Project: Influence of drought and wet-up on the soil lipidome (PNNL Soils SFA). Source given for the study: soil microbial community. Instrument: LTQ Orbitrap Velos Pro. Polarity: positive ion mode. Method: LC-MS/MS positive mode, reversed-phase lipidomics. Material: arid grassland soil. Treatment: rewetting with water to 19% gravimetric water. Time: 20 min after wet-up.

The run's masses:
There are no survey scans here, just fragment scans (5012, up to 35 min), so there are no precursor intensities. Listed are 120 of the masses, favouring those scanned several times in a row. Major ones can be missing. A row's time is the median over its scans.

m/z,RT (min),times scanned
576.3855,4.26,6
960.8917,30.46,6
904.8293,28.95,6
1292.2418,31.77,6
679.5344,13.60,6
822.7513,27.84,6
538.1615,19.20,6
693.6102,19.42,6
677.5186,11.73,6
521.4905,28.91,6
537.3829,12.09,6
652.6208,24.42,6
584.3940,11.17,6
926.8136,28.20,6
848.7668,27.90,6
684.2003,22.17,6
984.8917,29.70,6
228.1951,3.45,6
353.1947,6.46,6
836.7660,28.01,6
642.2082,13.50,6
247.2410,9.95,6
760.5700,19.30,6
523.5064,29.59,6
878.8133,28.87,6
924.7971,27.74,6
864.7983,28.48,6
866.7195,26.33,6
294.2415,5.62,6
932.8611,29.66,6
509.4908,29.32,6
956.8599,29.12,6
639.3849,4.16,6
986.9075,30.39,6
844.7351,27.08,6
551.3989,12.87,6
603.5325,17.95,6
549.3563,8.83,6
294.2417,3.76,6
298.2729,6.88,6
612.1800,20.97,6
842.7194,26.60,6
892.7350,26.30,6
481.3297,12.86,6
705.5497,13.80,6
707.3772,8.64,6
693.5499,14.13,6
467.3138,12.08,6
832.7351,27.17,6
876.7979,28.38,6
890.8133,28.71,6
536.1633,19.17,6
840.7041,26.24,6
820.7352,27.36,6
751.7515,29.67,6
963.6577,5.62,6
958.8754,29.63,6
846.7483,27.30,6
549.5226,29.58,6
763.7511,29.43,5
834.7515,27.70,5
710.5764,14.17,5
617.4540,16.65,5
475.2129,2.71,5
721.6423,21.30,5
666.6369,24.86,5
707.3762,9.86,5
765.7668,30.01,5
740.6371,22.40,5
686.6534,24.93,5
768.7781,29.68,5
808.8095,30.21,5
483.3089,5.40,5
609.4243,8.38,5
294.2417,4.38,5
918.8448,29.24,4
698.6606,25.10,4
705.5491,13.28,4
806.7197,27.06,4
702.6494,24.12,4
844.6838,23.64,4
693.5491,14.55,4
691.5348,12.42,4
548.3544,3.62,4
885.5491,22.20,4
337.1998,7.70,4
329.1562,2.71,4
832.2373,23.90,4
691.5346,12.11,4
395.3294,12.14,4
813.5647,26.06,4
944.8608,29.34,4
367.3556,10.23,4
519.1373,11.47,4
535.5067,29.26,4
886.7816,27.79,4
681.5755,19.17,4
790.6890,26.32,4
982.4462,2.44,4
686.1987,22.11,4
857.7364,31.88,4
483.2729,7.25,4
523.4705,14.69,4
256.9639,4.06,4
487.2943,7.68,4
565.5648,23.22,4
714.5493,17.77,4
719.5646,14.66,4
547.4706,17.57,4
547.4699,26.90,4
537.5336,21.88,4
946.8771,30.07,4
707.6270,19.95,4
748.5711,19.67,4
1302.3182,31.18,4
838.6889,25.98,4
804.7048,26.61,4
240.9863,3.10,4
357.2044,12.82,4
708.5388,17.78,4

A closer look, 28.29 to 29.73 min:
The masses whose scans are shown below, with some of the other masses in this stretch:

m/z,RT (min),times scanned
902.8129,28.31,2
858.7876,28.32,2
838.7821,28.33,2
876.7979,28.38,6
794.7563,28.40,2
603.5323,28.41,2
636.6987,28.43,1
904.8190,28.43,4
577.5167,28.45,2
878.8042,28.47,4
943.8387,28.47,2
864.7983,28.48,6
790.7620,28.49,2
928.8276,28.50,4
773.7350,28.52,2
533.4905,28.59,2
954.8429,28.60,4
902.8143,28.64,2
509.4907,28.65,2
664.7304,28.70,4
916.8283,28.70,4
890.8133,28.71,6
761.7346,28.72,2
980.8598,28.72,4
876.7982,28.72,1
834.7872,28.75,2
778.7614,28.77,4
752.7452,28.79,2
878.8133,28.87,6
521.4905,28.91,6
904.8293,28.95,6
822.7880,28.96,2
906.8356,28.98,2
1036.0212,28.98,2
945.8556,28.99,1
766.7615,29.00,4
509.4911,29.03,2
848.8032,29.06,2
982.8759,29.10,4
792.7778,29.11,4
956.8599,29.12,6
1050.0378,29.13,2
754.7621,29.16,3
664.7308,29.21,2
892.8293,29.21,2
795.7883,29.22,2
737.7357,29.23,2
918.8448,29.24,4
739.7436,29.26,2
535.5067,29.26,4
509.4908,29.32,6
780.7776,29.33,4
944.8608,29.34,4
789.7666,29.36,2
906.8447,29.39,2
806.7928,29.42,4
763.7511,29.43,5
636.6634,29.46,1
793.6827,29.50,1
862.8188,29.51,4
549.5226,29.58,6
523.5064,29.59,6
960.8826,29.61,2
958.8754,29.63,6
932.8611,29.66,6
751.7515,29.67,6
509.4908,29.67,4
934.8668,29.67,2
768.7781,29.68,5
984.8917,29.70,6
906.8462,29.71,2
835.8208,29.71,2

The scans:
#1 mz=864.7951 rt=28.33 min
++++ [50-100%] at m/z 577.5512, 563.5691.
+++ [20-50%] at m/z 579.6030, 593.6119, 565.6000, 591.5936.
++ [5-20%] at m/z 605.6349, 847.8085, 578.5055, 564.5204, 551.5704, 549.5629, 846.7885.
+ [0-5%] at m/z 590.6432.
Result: Ion formula C54H106NO6+; adduct and structure open. Confidence 0.97. Class: Glycerolipids. This scan alone may not settle the call.
Annotated peaks: 577.5512: C38H73O3+; 579.6030: C39H79O2+; 846.7885: C54H104NO5+ loss of H2O

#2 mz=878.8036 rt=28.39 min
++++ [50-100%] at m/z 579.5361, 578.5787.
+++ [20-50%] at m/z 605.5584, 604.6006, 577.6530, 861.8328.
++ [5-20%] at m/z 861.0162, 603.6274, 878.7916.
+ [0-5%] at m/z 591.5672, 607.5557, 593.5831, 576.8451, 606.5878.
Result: Ion formula C55H106NO6+; adduct and structure open. What was isolated is the M+2 isotope of that ion.

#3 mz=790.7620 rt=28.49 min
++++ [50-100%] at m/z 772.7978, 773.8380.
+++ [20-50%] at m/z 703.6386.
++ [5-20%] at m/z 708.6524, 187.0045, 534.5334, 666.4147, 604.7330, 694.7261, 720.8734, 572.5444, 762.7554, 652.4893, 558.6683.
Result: Best ion formula, uncertain: C51H100NO4+. This scan alone may not settle the call.

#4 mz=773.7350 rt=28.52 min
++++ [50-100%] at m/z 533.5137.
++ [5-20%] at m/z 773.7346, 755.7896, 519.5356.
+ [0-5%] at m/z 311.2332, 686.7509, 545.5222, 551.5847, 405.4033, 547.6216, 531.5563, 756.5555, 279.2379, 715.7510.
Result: Best ion formula, uncertain: C51H97O4+. This ion alone may not settle the call. Some main peaks are unassigned, so the spectrum may be mixed.

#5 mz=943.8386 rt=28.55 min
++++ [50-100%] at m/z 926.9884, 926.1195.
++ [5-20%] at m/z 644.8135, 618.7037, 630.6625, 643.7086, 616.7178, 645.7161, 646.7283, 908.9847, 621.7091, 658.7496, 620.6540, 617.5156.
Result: Best ion formula, uncertain: C59H111N2O6+. This ion alone may not settle the call.

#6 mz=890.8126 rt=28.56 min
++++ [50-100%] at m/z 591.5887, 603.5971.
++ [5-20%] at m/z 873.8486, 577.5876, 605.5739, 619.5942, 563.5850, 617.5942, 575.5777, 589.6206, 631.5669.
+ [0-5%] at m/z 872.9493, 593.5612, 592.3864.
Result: Best ion formula, uncertain: C56H108NO6+. This scan alone may not settle the call.

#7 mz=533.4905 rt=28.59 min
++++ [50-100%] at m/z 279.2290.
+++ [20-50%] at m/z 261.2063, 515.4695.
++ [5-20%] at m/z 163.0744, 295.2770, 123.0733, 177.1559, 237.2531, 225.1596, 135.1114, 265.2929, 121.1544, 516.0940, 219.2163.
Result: Best ion formula, uncertain: C35H65O3+. This scan alone may not settle the call. Some main peaks are unassigned, so the spectrum may be mixed.

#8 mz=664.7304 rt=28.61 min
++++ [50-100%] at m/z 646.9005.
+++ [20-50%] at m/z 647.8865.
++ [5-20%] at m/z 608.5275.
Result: Likely inorganic or metal-containing ion. Confidence 0.80.

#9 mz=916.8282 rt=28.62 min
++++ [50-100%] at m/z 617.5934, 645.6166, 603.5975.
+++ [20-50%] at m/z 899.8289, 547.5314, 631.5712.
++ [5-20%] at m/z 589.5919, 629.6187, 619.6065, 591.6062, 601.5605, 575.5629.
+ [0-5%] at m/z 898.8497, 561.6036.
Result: Best ion formula, uncertain: C58H110NO6+. Confidence 0.81.
Annotated peaks: 589.5919: C40H77O2+; 591.6062: C40H79O2+; 629.6187: C43H81O2+; 645.6166: C43H81O3+; 899.8289: C58H109NO5+•

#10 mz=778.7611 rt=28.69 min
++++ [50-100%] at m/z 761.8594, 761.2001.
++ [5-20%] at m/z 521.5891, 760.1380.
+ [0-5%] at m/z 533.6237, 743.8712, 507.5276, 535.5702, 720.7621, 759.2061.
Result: Best ion formula, uncertain: C50H100NO4+. This scan alone may not settle the call. Some main peaks are unassigned, so the spectrum may be mixed.

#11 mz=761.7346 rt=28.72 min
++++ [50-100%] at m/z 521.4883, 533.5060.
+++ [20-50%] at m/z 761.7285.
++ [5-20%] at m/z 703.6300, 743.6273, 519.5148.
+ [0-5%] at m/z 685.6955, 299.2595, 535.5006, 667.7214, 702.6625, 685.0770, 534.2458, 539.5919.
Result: Best ion formula, uncertain: C50H97O4+. This scan alone may not settle the call.

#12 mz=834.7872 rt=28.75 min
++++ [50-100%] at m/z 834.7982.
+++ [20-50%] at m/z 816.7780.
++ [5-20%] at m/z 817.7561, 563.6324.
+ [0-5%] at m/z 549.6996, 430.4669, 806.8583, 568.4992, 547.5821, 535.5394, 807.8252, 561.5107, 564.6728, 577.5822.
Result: Likely formula C53H103NO5 ([M+H]+, ion C53H104NO5+).

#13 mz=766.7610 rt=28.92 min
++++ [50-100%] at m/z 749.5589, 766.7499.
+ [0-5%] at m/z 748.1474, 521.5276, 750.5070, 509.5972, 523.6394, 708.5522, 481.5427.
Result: Best ion formula, uncertain: C49H100NO4+. Some main peaks are unassigned, so the spectrum may be mixed.

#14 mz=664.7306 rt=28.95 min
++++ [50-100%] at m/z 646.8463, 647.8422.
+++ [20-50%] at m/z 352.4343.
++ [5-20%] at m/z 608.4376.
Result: Likely inorganic or metal-containing ion. This scan alone may not settle the call. Confidence 0.78.

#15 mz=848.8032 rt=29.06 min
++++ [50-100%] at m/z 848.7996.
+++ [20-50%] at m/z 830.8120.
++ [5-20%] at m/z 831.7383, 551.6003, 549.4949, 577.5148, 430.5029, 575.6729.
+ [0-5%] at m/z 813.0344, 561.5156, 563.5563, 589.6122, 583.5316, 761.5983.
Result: Best ion formula, uncertain: C54H106NO5+. This scan alone may not settle the call.

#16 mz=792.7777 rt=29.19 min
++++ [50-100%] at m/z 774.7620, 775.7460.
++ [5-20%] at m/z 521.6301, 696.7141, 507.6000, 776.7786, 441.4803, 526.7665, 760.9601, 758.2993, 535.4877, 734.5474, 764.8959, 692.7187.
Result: Best ion formula, uncertain: C51H102NO4+.

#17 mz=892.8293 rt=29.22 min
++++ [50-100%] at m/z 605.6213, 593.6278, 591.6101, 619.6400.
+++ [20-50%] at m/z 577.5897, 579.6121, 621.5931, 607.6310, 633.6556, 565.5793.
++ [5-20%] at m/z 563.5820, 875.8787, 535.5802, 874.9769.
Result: Best ion formula, uncertain: C56H110NO6+.

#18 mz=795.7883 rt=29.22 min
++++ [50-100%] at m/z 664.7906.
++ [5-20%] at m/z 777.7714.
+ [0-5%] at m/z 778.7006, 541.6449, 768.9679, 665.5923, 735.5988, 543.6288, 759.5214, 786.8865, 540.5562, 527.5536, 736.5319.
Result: Best ion formula, uncertain: C50H103N2O4+. This ion alone may not settle the call. Some main peaks are unassigned, so the spectrum may be mixed.

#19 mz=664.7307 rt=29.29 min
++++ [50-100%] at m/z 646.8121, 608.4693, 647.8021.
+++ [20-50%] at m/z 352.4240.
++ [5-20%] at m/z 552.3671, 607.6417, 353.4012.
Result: Likely inorganic or metal-containing ion. This scan alone may not settle the call. Confidence 0.78.

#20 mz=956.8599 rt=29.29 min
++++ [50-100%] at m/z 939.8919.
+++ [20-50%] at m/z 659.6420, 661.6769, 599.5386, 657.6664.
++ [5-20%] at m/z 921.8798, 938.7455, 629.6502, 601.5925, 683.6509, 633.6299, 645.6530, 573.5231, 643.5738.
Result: Ion formula C61H114NO6+; adduct and structure open. This scan alone may not settle the call.

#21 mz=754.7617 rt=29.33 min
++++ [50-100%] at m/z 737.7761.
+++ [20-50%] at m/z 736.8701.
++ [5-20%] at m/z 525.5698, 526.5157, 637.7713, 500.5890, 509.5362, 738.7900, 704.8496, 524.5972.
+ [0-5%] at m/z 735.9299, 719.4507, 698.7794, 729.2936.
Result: Best ion formula, uncertain: C48H100NO4+. This scan alone may not settle the call.

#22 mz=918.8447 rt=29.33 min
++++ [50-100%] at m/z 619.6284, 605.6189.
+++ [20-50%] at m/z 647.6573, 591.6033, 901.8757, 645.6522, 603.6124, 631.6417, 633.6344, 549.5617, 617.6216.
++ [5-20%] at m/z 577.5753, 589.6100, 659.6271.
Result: Best ion formula, uncertain: C58H112NO6+.

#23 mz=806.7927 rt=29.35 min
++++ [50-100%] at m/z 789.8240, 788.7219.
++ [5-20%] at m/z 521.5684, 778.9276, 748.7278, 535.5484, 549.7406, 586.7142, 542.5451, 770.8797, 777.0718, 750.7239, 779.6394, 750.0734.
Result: Best ion formula, uncertain: C52H104NO4+. This scan alone may not settle the call.

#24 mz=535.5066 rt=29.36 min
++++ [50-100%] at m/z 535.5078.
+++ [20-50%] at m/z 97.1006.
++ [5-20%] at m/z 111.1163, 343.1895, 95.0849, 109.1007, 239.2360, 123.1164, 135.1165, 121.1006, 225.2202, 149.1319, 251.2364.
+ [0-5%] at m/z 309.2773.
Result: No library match. Formula: undetermined. By mass alone: 149.1319 C11H17+, 135.1165 C10H15+, 123.1164 C9H15+, 121.1006 C9H13+, 111.1163 C8H15+, 109.1007 C8H13+, 97.1006 C7H13+, 95.0849 C7H11+.

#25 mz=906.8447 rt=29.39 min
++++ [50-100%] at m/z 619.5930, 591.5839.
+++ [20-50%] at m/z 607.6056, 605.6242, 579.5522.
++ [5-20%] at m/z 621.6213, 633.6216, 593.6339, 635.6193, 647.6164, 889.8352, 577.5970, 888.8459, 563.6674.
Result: Best ion formula, uncertain: C57H112NO6+.

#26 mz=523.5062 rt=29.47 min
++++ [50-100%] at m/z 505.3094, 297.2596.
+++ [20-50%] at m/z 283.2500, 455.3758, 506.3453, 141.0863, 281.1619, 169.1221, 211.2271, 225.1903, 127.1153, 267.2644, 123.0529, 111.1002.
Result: Best ion formula, uncertain: C34H67O3+. This scan alone may not settle the call.

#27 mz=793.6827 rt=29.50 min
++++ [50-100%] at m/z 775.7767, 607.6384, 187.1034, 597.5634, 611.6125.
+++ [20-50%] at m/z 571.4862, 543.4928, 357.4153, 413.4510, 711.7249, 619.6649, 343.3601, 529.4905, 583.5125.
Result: Ion formula C56H89O2+; adduct and structure open. This scan alone may not settle the call.

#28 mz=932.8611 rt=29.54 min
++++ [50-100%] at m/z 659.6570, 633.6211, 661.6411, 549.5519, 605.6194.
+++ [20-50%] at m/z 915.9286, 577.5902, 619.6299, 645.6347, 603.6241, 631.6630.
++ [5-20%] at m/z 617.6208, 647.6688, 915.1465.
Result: Best ion formula, uncertain: C59H114NO6+.

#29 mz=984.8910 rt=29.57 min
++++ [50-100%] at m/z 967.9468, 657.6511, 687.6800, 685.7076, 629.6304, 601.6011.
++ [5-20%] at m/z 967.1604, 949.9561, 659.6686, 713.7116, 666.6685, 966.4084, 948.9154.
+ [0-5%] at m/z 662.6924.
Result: Best ion formula, uncertain: C63H118NO6+.

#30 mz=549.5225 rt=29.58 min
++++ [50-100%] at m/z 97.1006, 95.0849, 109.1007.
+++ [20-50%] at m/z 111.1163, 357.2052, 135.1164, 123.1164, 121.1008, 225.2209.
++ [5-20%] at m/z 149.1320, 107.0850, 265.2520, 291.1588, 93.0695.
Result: Best ion formula, uncertain: C36H69O3+. Confidence 0.54.
Annotated peaks: 93.0695: C7H9+; 95.0849: C7H11+; 97.1006: C7H13+; 107.0850: C8H11+; 109.1007: C8H13+; 111.1163: C8H15+; 121.1008: C9H13+; 123.1164: C9H15+; 135.1164: C10H15+; 149.1320: C11H17+; 225.2209: C15H29O+; 265.2520: C18H33O+

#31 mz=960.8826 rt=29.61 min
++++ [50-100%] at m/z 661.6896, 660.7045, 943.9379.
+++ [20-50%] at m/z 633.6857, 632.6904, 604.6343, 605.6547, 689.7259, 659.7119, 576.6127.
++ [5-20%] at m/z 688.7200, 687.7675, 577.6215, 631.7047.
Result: Best ion formula, uncertain: C61H116NO6+. What was isolated is the M+2 isotope of that ion.

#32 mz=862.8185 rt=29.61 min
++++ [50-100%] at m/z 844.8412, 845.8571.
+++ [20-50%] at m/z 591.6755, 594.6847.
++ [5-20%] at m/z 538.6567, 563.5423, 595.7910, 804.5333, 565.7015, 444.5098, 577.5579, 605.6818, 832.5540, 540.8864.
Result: Best ion formula, uncertain: C55H108NO5+.

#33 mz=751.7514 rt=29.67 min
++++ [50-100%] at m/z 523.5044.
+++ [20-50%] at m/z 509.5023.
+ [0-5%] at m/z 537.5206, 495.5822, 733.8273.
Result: Best ion formula, uncertain: C49H99O4+. This scan alone may not settle the call. Confidence 0.65.
Annotated peaks: 523.5044: C34H67O3+; 537.5206: C35H69O3+

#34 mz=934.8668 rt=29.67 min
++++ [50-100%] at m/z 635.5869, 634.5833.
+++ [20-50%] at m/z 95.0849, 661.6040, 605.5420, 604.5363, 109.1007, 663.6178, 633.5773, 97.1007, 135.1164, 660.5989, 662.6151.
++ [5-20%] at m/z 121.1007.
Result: Best ion formula, uncertain: C59H114NO6+. What was isolated is the M+2 isotope of that ion.

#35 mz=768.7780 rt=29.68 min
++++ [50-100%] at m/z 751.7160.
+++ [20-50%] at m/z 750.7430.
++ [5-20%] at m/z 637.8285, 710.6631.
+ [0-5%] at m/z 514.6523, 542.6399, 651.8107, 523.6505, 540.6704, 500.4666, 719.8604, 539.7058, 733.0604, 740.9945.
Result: Best ion formula, uncertain: C49H102NO4+. This ion alone may not settle the call.

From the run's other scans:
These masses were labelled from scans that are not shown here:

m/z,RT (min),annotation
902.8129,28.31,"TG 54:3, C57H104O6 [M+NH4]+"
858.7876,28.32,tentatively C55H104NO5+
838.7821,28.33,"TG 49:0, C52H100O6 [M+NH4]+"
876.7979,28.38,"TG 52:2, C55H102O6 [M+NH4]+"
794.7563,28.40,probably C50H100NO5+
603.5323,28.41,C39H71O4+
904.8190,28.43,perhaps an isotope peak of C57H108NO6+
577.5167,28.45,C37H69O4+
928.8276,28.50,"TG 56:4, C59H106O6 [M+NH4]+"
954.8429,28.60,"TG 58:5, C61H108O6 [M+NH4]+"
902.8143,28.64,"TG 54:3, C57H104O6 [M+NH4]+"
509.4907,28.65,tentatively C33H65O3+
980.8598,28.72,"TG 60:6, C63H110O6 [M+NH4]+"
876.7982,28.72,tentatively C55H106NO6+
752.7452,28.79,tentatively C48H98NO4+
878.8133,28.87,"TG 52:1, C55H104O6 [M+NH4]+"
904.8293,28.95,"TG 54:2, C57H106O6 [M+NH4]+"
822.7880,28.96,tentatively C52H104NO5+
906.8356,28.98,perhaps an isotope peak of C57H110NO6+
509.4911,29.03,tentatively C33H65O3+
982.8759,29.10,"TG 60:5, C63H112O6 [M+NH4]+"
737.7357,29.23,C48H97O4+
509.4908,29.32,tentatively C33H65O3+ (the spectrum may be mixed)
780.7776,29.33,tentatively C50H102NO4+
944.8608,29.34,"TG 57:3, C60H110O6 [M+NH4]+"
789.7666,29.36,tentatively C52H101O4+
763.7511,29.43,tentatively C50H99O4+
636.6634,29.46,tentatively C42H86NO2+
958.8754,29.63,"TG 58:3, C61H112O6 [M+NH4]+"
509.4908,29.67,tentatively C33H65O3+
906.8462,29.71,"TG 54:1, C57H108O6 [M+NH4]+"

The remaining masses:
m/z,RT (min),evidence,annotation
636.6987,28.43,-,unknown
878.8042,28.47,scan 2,perhaps an isotope peak of C55H106NO6+
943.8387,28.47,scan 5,tentatively C59H111N2O6+
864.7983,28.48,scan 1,probably C54H106NO6+
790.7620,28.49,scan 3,tentatively C51H100NO4+
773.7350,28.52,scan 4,tentatively C51H97O4+ (the spectrum may be mixed)
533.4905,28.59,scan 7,tentatively C35H65O3+ (the spectrum may be mixed)
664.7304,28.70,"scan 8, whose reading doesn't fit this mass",unknown
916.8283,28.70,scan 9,tentatively C58H110NO6+
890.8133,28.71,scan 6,tentatively C56H108NO6+
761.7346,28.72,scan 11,tentatively C50H97O4+
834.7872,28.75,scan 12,probably C53H103NO5 [M+H]+
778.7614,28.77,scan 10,tentatively C50H100NO4+ (the spectrum may be mixed)
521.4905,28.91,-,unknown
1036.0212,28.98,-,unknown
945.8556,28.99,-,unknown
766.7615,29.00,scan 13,tentatively C49H100NO4+ (the spectrum may be mixed)
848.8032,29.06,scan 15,tentatively C54H106NO5+
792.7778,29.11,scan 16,tentatively C51H102NO4+
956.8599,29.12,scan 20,probably C61H114NO6+
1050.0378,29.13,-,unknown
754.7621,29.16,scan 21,tentatively C48H100NO4+
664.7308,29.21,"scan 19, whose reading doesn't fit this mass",unknown
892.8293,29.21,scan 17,tentatively C56H110NO6+
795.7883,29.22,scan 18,tentatively C50H103N2O4+ (the spectrum may be mixed)
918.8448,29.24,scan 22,tentatively C58H112NO6+
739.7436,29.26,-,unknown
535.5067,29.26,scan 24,unknown
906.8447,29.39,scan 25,tentatively C57H112NO6+
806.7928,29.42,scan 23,tentatively C52H104NO4+
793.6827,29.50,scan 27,probably C56H89O2+
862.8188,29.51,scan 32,tentatively C55H108NO5+
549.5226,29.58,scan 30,tentatively C36H69O3+
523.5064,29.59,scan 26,tentatively C34H67O3+
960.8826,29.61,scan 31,perhaps an isotope peak of C61H116NO6+
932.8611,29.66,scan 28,tentatively C59H114NO6+
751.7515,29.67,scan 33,tentatively C49H99O4+
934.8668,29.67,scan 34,perhaps an isotope peak of C59H114NO6+
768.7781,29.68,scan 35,tentatively C49H102NO4+
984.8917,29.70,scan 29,tentatively C63H118NO6+
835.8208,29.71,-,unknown